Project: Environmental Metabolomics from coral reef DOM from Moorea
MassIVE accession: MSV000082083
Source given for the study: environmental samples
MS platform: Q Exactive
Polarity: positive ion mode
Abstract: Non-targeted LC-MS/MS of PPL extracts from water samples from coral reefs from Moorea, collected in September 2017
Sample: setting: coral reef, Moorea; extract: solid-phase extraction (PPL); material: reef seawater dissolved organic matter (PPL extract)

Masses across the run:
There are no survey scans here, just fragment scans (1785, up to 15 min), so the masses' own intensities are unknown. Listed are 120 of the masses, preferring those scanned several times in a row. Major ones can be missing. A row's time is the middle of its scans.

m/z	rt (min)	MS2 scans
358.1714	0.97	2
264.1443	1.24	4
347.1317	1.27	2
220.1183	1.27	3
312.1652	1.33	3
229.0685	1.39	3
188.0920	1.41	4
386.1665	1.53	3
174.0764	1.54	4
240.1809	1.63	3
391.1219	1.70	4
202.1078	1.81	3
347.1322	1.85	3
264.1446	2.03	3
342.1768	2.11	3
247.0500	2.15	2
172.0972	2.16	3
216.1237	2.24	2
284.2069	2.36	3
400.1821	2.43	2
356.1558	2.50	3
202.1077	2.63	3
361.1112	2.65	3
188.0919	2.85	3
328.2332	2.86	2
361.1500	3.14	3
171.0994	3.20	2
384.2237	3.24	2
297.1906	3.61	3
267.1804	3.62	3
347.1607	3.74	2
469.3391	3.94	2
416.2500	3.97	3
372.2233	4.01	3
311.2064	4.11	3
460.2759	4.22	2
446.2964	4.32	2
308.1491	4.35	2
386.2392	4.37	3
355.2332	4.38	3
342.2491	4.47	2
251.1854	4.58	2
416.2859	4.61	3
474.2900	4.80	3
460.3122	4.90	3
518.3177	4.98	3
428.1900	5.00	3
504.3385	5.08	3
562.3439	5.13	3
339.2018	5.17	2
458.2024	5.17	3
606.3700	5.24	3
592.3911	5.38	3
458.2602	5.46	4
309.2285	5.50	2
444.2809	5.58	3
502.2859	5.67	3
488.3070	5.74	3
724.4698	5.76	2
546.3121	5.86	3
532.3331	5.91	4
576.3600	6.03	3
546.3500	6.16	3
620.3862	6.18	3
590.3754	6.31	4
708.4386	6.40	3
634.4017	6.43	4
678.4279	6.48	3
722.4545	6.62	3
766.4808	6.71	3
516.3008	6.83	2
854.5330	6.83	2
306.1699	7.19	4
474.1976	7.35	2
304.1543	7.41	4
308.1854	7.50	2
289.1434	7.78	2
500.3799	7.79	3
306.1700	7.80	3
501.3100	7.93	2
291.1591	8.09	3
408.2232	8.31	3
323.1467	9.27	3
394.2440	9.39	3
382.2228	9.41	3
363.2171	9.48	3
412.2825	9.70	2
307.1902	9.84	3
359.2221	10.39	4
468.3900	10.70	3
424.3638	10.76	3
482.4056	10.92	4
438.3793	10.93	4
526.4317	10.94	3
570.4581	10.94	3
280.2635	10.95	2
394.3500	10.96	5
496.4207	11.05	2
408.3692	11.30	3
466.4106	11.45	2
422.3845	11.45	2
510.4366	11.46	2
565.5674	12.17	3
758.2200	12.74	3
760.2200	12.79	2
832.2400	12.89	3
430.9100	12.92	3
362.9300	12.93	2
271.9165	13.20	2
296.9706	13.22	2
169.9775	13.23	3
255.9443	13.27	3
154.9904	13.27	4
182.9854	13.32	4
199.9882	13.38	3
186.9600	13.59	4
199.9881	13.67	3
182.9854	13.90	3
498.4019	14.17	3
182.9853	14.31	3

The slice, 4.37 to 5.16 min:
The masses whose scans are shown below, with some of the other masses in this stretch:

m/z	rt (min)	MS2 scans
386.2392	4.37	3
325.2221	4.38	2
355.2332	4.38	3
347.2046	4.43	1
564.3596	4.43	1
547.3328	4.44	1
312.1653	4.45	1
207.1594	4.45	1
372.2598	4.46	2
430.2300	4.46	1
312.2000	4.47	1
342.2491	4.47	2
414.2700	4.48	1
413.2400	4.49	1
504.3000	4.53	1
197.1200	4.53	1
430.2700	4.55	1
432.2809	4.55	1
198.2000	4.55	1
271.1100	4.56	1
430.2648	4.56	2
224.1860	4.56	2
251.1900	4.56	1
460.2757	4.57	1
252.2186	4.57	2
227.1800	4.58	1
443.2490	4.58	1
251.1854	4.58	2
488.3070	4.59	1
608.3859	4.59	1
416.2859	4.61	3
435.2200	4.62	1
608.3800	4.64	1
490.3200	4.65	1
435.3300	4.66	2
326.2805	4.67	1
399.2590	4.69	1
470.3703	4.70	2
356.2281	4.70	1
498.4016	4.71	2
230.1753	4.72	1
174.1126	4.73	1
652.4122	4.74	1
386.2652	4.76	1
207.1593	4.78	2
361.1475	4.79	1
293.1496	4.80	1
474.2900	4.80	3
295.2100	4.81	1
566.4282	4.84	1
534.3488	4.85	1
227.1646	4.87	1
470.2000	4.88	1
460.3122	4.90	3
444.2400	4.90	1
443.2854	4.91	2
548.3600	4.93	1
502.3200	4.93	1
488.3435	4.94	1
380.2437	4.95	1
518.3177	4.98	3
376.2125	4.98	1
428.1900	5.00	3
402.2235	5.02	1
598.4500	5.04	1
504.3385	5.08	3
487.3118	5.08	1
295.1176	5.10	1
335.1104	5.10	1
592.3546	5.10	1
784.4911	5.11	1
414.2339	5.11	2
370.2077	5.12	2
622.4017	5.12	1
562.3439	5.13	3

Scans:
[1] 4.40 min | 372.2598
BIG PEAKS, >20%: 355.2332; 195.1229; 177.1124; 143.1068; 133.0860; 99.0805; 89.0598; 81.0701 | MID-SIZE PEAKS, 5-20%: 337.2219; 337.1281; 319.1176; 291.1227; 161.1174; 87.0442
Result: C16H38NO8+; most likely C16H34O8 as [M+NH4]+. No structure assigned.
Annotated peaks:
  355.2332 C16H35O8+ loss of NH3
  337.2219 C16H33O7+ loss of H2O + NH3
  195.1229 C8H19O5+
  177.1124 C8H17O4+
  161.1174 C8H17O3+
  143.1068 C8H15O2+
  133.0860 C6H13O3+
  99.0805 C6H11O+
  89.0598 C4H9O2+
  87.0442 C4H7O2+
  81.0701 C6H9+

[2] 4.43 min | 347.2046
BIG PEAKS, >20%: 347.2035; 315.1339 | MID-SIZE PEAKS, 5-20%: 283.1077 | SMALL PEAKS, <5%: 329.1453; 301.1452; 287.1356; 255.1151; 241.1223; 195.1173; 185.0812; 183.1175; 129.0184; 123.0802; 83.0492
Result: Ion formula C15H32NaO7+; adduct and structure open. Another ion of the same compound would help confirm this.

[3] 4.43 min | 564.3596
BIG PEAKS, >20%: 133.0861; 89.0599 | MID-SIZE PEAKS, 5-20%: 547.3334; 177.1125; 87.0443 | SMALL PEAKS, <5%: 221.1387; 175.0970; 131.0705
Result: [M+NH4]+, C24H50O13, OCCOCCOCCOCCOCCOCCOCCOCCOCCOCCOCCOCCO, dodecaethylene glycol [level 2].
Annotated peaks:
  547.3334 C24H51O13+ loss of NH3
  221.1387 C10H21O5+
  177.1125 C8H17O4+
  175.0970 C8H15O4+
  133.0861 C6H13O3+
  131.0705 C6H11O3+
  89.0599 C4H9O2+
  87.0443 C4H7O2+

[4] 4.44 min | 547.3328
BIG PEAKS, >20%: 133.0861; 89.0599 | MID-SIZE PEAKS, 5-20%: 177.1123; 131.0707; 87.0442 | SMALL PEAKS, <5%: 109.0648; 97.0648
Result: Comes out with scan 3, and together they fit one molecule, C24H50O13, as [M+NH4]+ there and [M+H]+ here. [M+H]+ of C24H50O13, probably dodecaethylene glycol, OCCOCCOCCOCCOCCOCCOCCOCCOCCOCCOCCOCCO. Likely class: Organooxygen compounds.
Annotated peaks:
  177.1123 C8H17O4+
  133.0861 C6H13O3+
  131.0707 C6H11O3+
  89.0599 C4H9O2+
  87.0442 C4H7O2+
Ranked candidates for C24H50O13 [M+H]+:
  dodecaethylene glycol, OCCOCCOCCOCCOCCOCCOCCOCCOCCOCCOCCOCCO (83%)
  not listed (17%)

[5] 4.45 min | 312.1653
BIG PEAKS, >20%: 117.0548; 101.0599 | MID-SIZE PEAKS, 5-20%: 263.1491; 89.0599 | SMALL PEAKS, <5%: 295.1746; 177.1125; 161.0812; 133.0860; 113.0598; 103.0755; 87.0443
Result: C12H26NO8+; most likely C12H22O8 as [M+NH4]+. No structure assigned.
Annotated peaks:
  177.1125 C8H17O4+
  161.0812 C7H13O4+
  117.0548 C5H9O3+
  113.0598 C6H9O2+
  103.0755 C5H11O2+
  101.0599 C5H9O2+
  89.0599 C4H9O2+

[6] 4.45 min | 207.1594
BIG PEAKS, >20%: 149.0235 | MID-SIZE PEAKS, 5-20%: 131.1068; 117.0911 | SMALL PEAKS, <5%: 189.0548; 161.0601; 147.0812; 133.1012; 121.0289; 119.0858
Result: C10H23O4+; most likely C10H22O4 as [M+H]+. No structure assigned. Some main peaks are unassigned, so the spectrum may be mixed.

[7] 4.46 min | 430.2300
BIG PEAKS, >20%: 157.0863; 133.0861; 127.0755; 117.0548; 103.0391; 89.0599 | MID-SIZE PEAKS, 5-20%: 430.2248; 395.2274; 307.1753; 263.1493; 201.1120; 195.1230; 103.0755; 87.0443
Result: [M+NH4]+ of C17H32O11; best candidate, uncertain: COC(=O)COCCOCCOCCOCCOCCOCCOCC(=O)O. A better scan would help confirm this.
Annotated peaks:
  430.2248 C17H36NO11+ (precursor)
  307.1753 C14H27O7+
  263.1493 C12H23O6+
  201.1120 C10H17O4+
  195.1230 C8H19O5+
  157.0863 C8H13O3+
  133.0861 C6H13O3+
  127.0755 C7H11O2+
  117.0548 C5H9O3+
  103.0755 C5H11O2+
  103.0391 C4H7O3+
  89.0599 C4H9O2+
  87.0443 C4H7O2+
Ranked candidates for C17H32O11 [M+NH4]+:
  COC(=O)COCCOCCOCCOCCOCCOCCOCC(=O)O (56%)
  not listed (44%)

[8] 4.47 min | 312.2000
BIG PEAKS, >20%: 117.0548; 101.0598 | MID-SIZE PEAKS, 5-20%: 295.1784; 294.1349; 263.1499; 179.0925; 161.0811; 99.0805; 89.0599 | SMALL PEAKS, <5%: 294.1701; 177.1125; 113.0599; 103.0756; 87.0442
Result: Low-mass fragments fit 101.0598 C5H9O2+, 99.0805 C6H11O+, 89.0599 C4H9O2+.

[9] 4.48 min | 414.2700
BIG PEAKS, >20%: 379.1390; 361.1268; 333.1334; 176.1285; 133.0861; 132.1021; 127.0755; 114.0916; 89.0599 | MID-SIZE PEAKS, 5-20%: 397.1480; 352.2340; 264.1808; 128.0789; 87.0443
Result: C18H40NO9+; most likely C18H39NO9 as [M+H]+. No structure assigned.
Annotated peaks:
  352.2340 C16H34NO7+ loss of C2H6O2
  264.1808 C12H26NO5+
  176.1285 C8H18NO3+
  133.0861 C6H13O3+
  132.1021 C6H14NO2+
  127.0755 C7H11O2+
  114.0916 C6H12NO+
  89.0599 C4H9O2+
  87.0443 C4H7O2+

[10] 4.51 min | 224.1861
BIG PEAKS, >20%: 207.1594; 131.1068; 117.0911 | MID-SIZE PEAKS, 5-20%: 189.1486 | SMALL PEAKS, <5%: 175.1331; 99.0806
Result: C10H26NO4+; most likely C10H22O4 as [M+NH4]+. No structure assigned.
Annotated peaks:
  207.1594 C10H23O4+ loss of NH3
  189.1486 C10H21O3+ loss of H2O + NH3
  131.1068 C7H15O2+
  117.0911 C6H13O2+
Ranked candidates for C10H22O4 [M+NH4]+:
  COCC(C)OCC(C)OCC(C)O (8%)
  3-[3-(3-methoxypropoxy)propoxy]propan-1-ol, COCCCOCCCOCCCO (7%)
  1-[1-(2-methoxypropoxy)propan-2-yloxy]propan-2-ol, COC(C)COCC(C)OCC(C)O (7%)
  1-[2-(2-methoxypropoxy)propoxy]propan-2-ol, COC(C)COC(C)COCC(C)O (3%)
  not listed (75%)

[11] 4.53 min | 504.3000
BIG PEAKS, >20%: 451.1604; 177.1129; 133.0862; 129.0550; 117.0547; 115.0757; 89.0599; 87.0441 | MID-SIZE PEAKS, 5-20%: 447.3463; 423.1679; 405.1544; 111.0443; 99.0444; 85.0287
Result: Low-mass fragments fit 133.0862 C6H13O3+, 129.0550 C6H9O3+, 117.0547 C5H9O3+, 115.0757 C6H11O2+, 111.0443 C6H7O2+, 99.0444 C5H7O2+, 89.0599 C4H9O2+, 87.0441 C4H7O2+, 85.0287 C4H5O2+. Commonly read as 133.0862 (polyethylene glycol unit), 89.0599 (polyethylene glycol unit), though other structures fit.

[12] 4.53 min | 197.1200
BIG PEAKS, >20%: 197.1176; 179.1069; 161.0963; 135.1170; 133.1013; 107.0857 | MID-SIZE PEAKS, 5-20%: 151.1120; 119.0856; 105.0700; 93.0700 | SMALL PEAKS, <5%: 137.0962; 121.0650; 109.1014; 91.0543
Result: C11H17O3+; most likely C11H16O3 as [M+H]+. No structure assigned.
Annotated peaks:
  197.1176 C11H17O3+ (precursor)
  179.1069 C11H15O2+ loss of H2O
  161.0963 C11H13O+ loss of 2 H2O
  151.1120 C10H15O+ loss of CH2O2
  137.0962 C9H13O+ loss of C2H4O2
  135.1170 C10H15+ loss of CH2O3
  133.1013 C10H13+ loss of CH2O2 + H2O
  121.0650 C8H9O+ loss of C3H8O2
  119.0856 C9H11+ loss of C2H6O3
  107.0857 C8H11+ loss of C3H6O3
  105.0700 C8H9+ loss of C3H8O3
  93.0700 C7H9+
  91.0543 C7H7+
Ranked candidates for C11H16O3 [M+H]+:
  Loliolide, CC1(C)CC(O)CC2(C)OC(=O)C=C12 (29%)
  not listed (71%)

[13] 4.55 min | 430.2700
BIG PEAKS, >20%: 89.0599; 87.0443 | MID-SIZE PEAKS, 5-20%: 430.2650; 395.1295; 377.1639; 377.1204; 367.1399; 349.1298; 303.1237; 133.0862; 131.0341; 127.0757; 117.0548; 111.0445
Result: Low-mass fragments fit 133.0862 C6H13O3+, 131.0341 C5H7O4+, 127.0757 C7H11O2+, 117.0548 C5H9O3+, 111.0445 C6H7O2+, 89.0599 C4H9O2+, 87.0443 C4H7O2+. Commonly read as 133.0862 (polyethylene glycol unit), 89.0599 (polyethylene glycol unit), though other structures fit.

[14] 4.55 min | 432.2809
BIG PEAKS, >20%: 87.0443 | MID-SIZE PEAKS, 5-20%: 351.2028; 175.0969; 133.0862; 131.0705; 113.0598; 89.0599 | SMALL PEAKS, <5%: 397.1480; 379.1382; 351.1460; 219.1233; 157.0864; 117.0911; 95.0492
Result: [M+NH4]+ of C18H38O10, probably Nonaethylene glycol, OCCOCCOCCOCCOCCOCCOCCOCCOCCO.
Annotated peaks:
  175.0969 C8H15O4+
  133.0862 C6H13O3+
  131.0705 C6H11O3+
  113.0598 C6H9O2+
  89.0599 C4H9O2+
  87.0443 C4H7O2+
Ranked candidates for C18H38O10 [M+NH4]+:
  Nonaethylene glycol, OCCOCCOCCOCCOCCOCCOCCOCCOCCO (78%)
  not listed (22%)

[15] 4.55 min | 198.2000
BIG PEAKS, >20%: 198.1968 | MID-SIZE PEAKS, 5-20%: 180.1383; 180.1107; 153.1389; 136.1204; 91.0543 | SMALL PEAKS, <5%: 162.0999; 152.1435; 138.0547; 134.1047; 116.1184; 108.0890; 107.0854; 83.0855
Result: No confident match or formula.

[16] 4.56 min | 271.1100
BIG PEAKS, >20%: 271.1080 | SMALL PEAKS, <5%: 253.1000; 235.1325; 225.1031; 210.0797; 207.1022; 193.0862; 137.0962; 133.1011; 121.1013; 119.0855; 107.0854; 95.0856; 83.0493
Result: Mass differences fit H2O to 253.1000, HCl to 235.1325. Low-mass fragments fit 137.0962 C9H13O+, 133.1011 C10H13+, 121.1013 C9H13+, 119.0855 C9H11+, 107.0854 C8H11+, 95.0856 C7H11+, 83.0493 C5H7O+.

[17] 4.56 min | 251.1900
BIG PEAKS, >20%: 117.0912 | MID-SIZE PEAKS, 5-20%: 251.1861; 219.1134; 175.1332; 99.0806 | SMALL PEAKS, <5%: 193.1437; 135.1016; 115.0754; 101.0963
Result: No confident match or formula.

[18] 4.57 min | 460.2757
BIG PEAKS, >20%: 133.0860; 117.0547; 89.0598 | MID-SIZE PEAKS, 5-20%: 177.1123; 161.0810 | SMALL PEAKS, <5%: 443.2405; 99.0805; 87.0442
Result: [M+NH4]+ of C19H38O11, probably COC(=O)COCCOCCOCCOCCOCCOCCOCCOCCO. Likely class: Carboxylic acids and derivatives.
Annotated peaks:
  177.1123 C8H17O4+
  161.0810 C7H13O4+
  133.0860 C6H13O3+
  117.0547 C5H9O3+
  89.0598 C4H9O2+
  87.0442 C4H7O2+
Ranked candidates for C19H38O11 [M+NH4]+:
  COC(=O)COCCOCCOCCOCCOCCOCCOCCOCCO (74%)
  O=C(O)CCOCCOCCOCCOCCOCCOCCOCCOCCO (5%)
  not listed (21%)

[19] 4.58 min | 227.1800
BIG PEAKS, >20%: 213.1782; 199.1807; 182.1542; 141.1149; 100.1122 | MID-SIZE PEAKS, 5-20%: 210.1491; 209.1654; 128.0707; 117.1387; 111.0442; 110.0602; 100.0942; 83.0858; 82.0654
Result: Low-mass fragments fit 83.0858 C6H11+.

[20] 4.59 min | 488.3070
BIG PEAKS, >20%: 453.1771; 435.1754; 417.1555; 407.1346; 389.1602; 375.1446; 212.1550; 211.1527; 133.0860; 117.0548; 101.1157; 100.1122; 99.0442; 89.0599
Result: Tentative composition C21H46NO11+.
Annotated peaks:
  133.0860 C6H13O3+
  117.0548 C5H9O3+
  100.1122 C6H14N+
  99.0442 C5H7O2+
  89.0599 C4H9O2+

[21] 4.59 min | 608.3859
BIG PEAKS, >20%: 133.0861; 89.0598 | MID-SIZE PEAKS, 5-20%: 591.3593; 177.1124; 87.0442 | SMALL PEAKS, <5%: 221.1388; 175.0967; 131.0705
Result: C26H54O14, [M+NH4]+: HO-PEG13-OH or an isomer (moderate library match). OCCOCCOCCOCCOCCOCCOCCOCCOCCOCCOCCOCCOCCO.
Annotated peaks:
  221.1388 C10H21O5+
  177.1124 C8H17O4+
  133.0861 C6H13O3+
  89.0598 C4H9O2+
  87.0442 C4H7O2+

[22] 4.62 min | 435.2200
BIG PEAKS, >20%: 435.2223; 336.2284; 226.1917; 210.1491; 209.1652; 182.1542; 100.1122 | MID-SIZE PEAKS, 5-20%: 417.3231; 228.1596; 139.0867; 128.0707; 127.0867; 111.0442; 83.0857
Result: Ion formula C18H36NaO10+; adduct and structure open. Another ion of the same compound would help confirm this. Some main peaks are unassigned, so the spectrum may be mixed.

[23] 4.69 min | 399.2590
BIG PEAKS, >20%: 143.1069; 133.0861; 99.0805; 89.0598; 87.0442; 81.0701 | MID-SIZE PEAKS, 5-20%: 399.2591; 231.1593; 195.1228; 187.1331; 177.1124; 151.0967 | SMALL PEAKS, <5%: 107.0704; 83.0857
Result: Ion formula C18H39O9+; adduct and structure open. Likely class: Organooxygen compounds.
Annotated peaks:
  399.2591 C18H39O9+ (precursor)
  195.1228 C8H19O5+
  187.1331 C10H19O3+
  177.1124 C8H17O4+
  151.0967 C6H15O4+
  143.1069 C8H15O2+
  133.0861 C6H13O3+
  107.0704 C4H11O3+
  99.0805 C6H11O+
  89.0598 C4H9O2+
  87.0442 C4H7O2+
  83.0857 C6H11+
  81.0701 C6H9+

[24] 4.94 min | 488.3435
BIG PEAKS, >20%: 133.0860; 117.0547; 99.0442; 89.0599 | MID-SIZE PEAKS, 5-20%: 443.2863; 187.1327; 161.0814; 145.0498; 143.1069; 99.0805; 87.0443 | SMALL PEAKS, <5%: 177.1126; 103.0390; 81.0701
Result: C22H50NO10+; most likely C22H46O10 as [M+NH4]+. No structure assigned. Likely class: Organooxygen compounds.
Annotated peaks:
  443.2863 C20H43O10+ loss of C2H7N
  187.1327 C10H19O3+
  177.1126 C8H17O4+
  161.0814 C7H13O4+
  145.0498 C6H9O4+
  143.1069 C8H15O2+
  133.0860 C6H13O3+
  117.0547 C5H9O3+
  99.0805 C6H11O+
  99.0442 C5H7O2+
  89.0599 C4H9O2+
  87.0443 C4H7O2+
  81.0701 C6H9+

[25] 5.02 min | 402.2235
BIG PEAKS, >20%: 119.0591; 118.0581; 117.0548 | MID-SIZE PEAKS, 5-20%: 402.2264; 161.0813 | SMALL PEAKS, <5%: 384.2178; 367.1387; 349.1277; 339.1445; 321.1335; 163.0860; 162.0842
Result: Low-mass fragments fit 161.0813 C7H13O4+, 117.0548 C5H9O3+.

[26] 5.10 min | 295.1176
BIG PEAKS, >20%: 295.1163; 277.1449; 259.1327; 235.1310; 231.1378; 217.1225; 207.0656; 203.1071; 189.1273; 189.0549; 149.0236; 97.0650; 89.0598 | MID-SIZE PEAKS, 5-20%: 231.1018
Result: C15H19O6+; most likely C15H18O6 as [M+H]+. No structure assigned.
Annotated peaks:
  295.1163 C15H19O6+ (precursor)
  231.1018 C14H15O3+ loss of CH2O2 + H2O
  217.1225 C14H17O2+ loss of CH2O4
  207.0656 C11H11O4+ loss of C4H8O2
  203.1071 C13H15O2+ loss of C2H4O4
  189.1273 C13H17O+
  189.0549 C11H9O3+
  149.0236 C8H5O3+
  97.0650 C6H9O+
  89.0598 C4H9O2+

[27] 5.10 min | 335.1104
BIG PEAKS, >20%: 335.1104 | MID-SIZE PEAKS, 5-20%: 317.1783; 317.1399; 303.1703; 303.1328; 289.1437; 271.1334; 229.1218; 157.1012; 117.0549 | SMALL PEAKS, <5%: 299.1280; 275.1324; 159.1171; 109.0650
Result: C15H20NaO7+; most likely C15H20O7 as [M+Na]+. No structure assigned.
Annotated peaks:
  335.1104 C15H20NaO7+ (precursor)
  159.1171 C12H15+
  157.1012 C12H13+
  117.0549 C5H9O3+
  109.0650 C7H9O+

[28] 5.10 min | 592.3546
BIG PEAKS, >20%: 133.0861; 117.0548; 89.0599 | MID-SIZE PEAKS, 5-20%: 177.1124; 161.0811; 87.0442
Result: [M+NH4]+ of C25H50O14, probably COC(=O)COCCOCCOCCOCCOCCOCCOCCOCCOCCOCCOCCO.
Annotated peaks:
  177.1124 C8H17O4+
  161.0811 C7H13O4+
  133.0861 C6H13O3+
  117.0548 C5H9O3+
  89.0599 C4H9O2+
  87.0442 C4H7O2+
Ranked candidates for C25H50O14 [M+NH4]+:
  COC(=O)COCCOCCOCCOCCOCCOCCOCCOCCOCCOCCOCCO (74%)
  not listed (26%)

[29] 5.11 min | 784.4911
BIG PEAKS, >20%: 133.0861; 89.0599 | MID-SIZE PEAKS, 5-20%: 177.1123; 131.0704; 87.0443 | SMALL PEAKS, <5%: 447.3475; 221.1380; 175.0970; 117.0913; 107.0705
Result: [M+NH4]+ of C34H70O18, probably HO-PEG17-OH, OCCOCCOCCOCCOCCOCCOCCOCCOCCOCCOCCOCCOCCOCCOCCOCCOCCO.
Annotated peaks:
  177.1123 C8H17O4+
  133.0861 C6H13O3+
  131.0704 C6H11O3+
  89.0599 C4H9O2+
  87.0443 C4H7O2+
Ranked candidates for C34H70O18 [M+NH4]+:
  HO-PEG17-OH, OCCOCCOCCOCCOCCOCCOCCOCCOCCOCCOCCOCCOCCOCCOCCOCCOCCO (87%)
  not listed (13%)

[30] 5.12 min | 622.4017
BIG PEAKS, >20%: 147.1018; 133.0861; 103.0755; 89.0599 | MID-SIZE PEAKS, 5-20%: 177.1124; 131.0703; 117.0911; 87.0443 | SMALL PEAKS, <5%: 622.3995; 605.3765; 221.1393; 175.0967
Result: [M+NH4]+ of C27H56O14; best candidate, uncertain: COCCOCCOCCOCCOCCOCCOCCOCCOCCOCCOCCOCCOCCO.
Annotated peaks:
  622.3995 C27H60NO14+ (precursor)
  605.3765 C27H57O14+ loss of NH3
  177.1124 C8H17O4+
  147.1018 C7H15O3+
  133.0861 C6H13O3+
  131.0703 C6H11O3+
  117.0911 C6H13O2+
  103.0755 C5H11O2+
  89.0599 C4H9O2+
  87.0443 C4H7O2+
Ranked candidates for C27H56O14 [M+NH4]+:
  COCCOCCOCCOCCOCCOCCOCCOCCOCCOCCOCCOCCOCCO (65%)
  not listed (35%)

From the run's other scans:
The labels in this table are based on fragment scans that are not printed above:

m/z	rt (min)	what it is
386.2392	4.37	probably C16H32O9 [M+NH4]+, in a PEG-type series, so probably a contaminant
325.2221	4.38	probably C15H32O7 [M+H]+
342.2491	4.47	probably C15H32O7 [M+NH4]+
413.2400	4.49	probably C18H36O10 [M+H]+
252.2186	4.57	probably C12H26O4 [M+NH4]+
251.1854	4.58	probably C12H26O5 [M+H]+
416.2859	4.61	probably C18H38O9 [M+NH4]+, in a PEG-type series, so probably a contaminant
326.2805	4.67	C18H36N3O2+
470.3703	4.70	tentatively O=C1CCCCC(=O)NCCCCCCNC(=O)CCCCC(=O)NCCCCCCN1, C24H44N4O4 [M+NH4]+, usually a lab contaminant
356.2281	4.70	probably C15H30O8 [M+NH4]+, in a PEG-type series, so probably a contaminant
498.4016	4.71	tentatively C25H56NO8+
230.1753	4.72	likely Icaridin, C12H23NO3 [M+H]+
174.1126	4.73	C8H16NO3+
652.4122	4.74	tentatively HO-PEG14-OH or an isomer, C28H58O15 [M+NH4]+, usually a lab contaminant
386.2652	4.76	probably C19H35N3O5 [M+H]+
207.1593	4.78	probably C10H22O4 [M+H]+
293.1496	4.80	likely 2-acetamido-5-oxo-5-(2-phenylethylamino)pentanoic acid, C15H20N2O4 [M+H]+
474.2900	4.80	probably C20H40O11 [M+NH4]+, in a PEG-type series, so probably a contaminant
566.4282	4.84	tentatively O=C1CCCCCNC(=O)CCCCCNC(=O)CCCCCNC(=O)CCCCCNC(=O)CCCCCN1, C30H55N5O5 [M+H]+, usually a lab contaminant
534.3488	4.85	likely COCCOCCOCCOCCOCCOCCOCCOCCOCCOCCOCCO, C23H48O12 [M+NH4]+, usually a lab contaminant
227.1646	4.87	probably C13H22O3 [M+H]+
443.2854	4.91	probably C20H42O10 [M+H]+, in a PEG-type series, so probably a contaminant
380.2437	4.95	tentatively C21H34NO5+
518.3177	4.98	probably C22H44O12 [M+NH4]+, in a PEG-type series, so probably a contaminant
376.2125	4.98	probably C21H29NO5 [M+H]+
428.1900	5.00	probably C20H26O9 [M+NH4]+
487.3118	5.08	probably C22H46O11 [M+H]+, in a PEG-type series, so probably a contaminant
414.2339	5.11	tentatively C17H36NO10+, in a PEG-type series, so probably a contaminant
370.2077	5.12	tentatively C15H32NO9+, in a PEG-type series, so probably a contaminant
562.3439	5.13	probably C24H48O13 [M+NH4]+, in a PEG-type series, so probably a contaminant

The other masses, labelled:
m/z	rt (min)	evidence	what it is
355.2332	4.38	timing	probably [M+H]+ of the molecule that gives 372.2598 (C16H34O8), in a PEG-type series, so probably a contaminant
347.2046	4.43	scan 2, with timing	probably [M+Na]+ of the molecule that gives 325.2221 (C15H32O7)
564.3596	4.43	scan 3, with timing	probably [M+NH4]+ of the molecule that gives 547.3328 (likely dodecaethylene glycol), usually a lab contaminant
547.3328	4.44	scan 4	likely dodecaethylene glycol, C24H50O13 [M+H]+, usually a lab contaminant
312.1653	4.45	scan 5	probably C12H22O8 [M+NH4]+
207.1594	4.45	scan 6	probably C10H22O4 [M+H]+ (the spectrum may be mixed)
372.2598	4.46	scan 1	probably C16H34O8 [M+NH4]+, in a PEG-type series, so probably a contaminant
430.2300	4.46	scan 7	tentatively COC(=O)COCCOCCOCCOCCOCCOCCOCC(=O)O, C17H32O11 [M+NH4]+, usually a lab contaminant
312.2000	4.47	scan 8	not assigned
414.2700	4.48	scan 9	probably C18H39NO9 [M+H]+
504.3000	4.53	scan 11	not assigned
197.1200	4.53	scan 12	probably C11H16O3 [M+H]+
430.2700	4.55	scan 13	not assigned
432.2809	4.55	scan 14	likely Nonaethylene glycol, C18H38O10 [M+NH4]+, usually a lab contaminant
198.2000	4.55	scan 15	not assigned
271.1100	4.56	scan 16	not assigned
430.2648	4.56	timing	probably [M+NH4]+ of the molecule that gives 413.2400 (C18H36O10)
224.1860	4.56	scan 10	probably C10H22O4 [M+NH4]+
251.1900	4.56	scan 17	not assigned
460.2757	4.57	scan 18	likely COC(=O)COCCOCCOCCOCCOCCOCCOCCOCCO, C19H38O11 [M+NH4]+, usually a lab contaminant
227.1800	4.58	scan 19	not assigned
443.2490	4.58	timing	probably [M+H]+ of the molecule that gives 460.2757 (likely COC(=O)COCCOCCOCCOCCOCCOCCOCCOCCO), usually a lab contaminant
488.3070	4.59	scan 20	tentatively C21H46NO11+
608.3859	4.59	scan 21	tentatively HO-PEG13-OH or an isomer, C26H54O14 [M+NH4]+, usually a lab contaminant
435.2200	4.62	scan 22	probably C18H36NaO10+ (the spectrum may be mixed)
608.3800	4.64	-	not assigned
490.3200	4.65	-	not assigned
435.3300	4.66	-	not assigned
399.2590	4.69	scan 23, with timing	probably [M+H]+ of the molecule that gives 416.2859 (C18H38O9), in a PEG-type series, so probably a contaminant
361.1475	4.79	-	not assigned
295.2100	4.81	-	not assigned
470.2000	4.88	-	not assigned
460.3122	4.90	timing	probably [M+NH4]+ of the molecule that gives 443.2854 (C20H42O10), in a PEG-type series, so probably a contaminant
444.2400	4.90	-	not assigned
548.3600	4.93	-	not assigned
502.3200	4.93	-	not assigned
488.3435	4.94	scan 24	probably C22H46O10 [M+NH4]+
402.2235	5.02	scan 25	not assigned
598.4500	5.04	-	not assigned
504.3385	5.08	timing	probably [M+NH4]+ of the molecule that gives 487.3118 (C22H46O11), in a PEG-type series, so probably a contaminant
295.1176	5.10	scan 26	probably C15H18O6 [M+H]+
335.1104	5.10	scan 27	probably C15H20O7 [M+Na]+
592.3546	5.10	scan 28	likely COC(=O)COCCOCCOCCOCCOCCOCCOCCOCCOCCOCCOCCO, C25H50O14 [M+NH4]+, usually a lab contaminant
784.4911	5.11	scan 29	likely HO-PEG17-OH, C34H70O18 [M+NH4]+, usually a lab contaminant
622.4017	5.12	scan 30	tentatively COCCOCCOCCOCCOCCOCCOCCOCCOCCOCCOCCOCCOCCO, C27H56O14 [M+NH4]+, usually a lab contaminant

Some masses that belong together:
- At 4.38 min, 2 masses probably come from one molecule, C15H32O7: 325.2221 [M+H]+ and 347.2046 [M+Na]+.
- At 4.44 min, 2 masses probably come from one molecule, likely dodecaethylene glycol (C24H50O13), usually a lab contaminant: 547.3328 [M+H]+ and 564.3596 [M+NH4]+.
- At 4.46 min, 2 masses probably come from one molecule, C16H34O8, in a PEG-type series, so probably a contaminant: 372.2598 [M+NH4]+ and 355.2332 [M+H]+.
- At 4.49 min, 2 masses probably come from one molecule, C18H36O10: 413.2400 [M+H]+ and 430.2648 [M+NH4]+.
- At 4.57 min, 2 masses probably come from one molecule, likely COC(=O)COCCOCCOCCOCCOCCOCCOCCOCCO (C19H38O11), usually a lab contaminant: 460.2757 [M+NH4]+ and 443.2490 [M+H]+.
- At 4.61 min, 2 masses probably come from one molecule, C18H38O9, in a PEG-type series, so probably a contaminant: 416.2859 [M+NH4]+ and 399.2590 [M+H]+.
- At 4.91 min, 2 masses probably come from one molecule, C20H42O10, in a PEG-type series, so probably a contaminant: 443.2854 [M+H]+ and 460.3122 [M+NH4]+.
- At 5.08 min, 2 masses probably come from one molecule, C22H46O11, in a PEG-type series, so probably a contaminant: 487.3118 [M+H]+ and 504.3385 [M+NH4]+.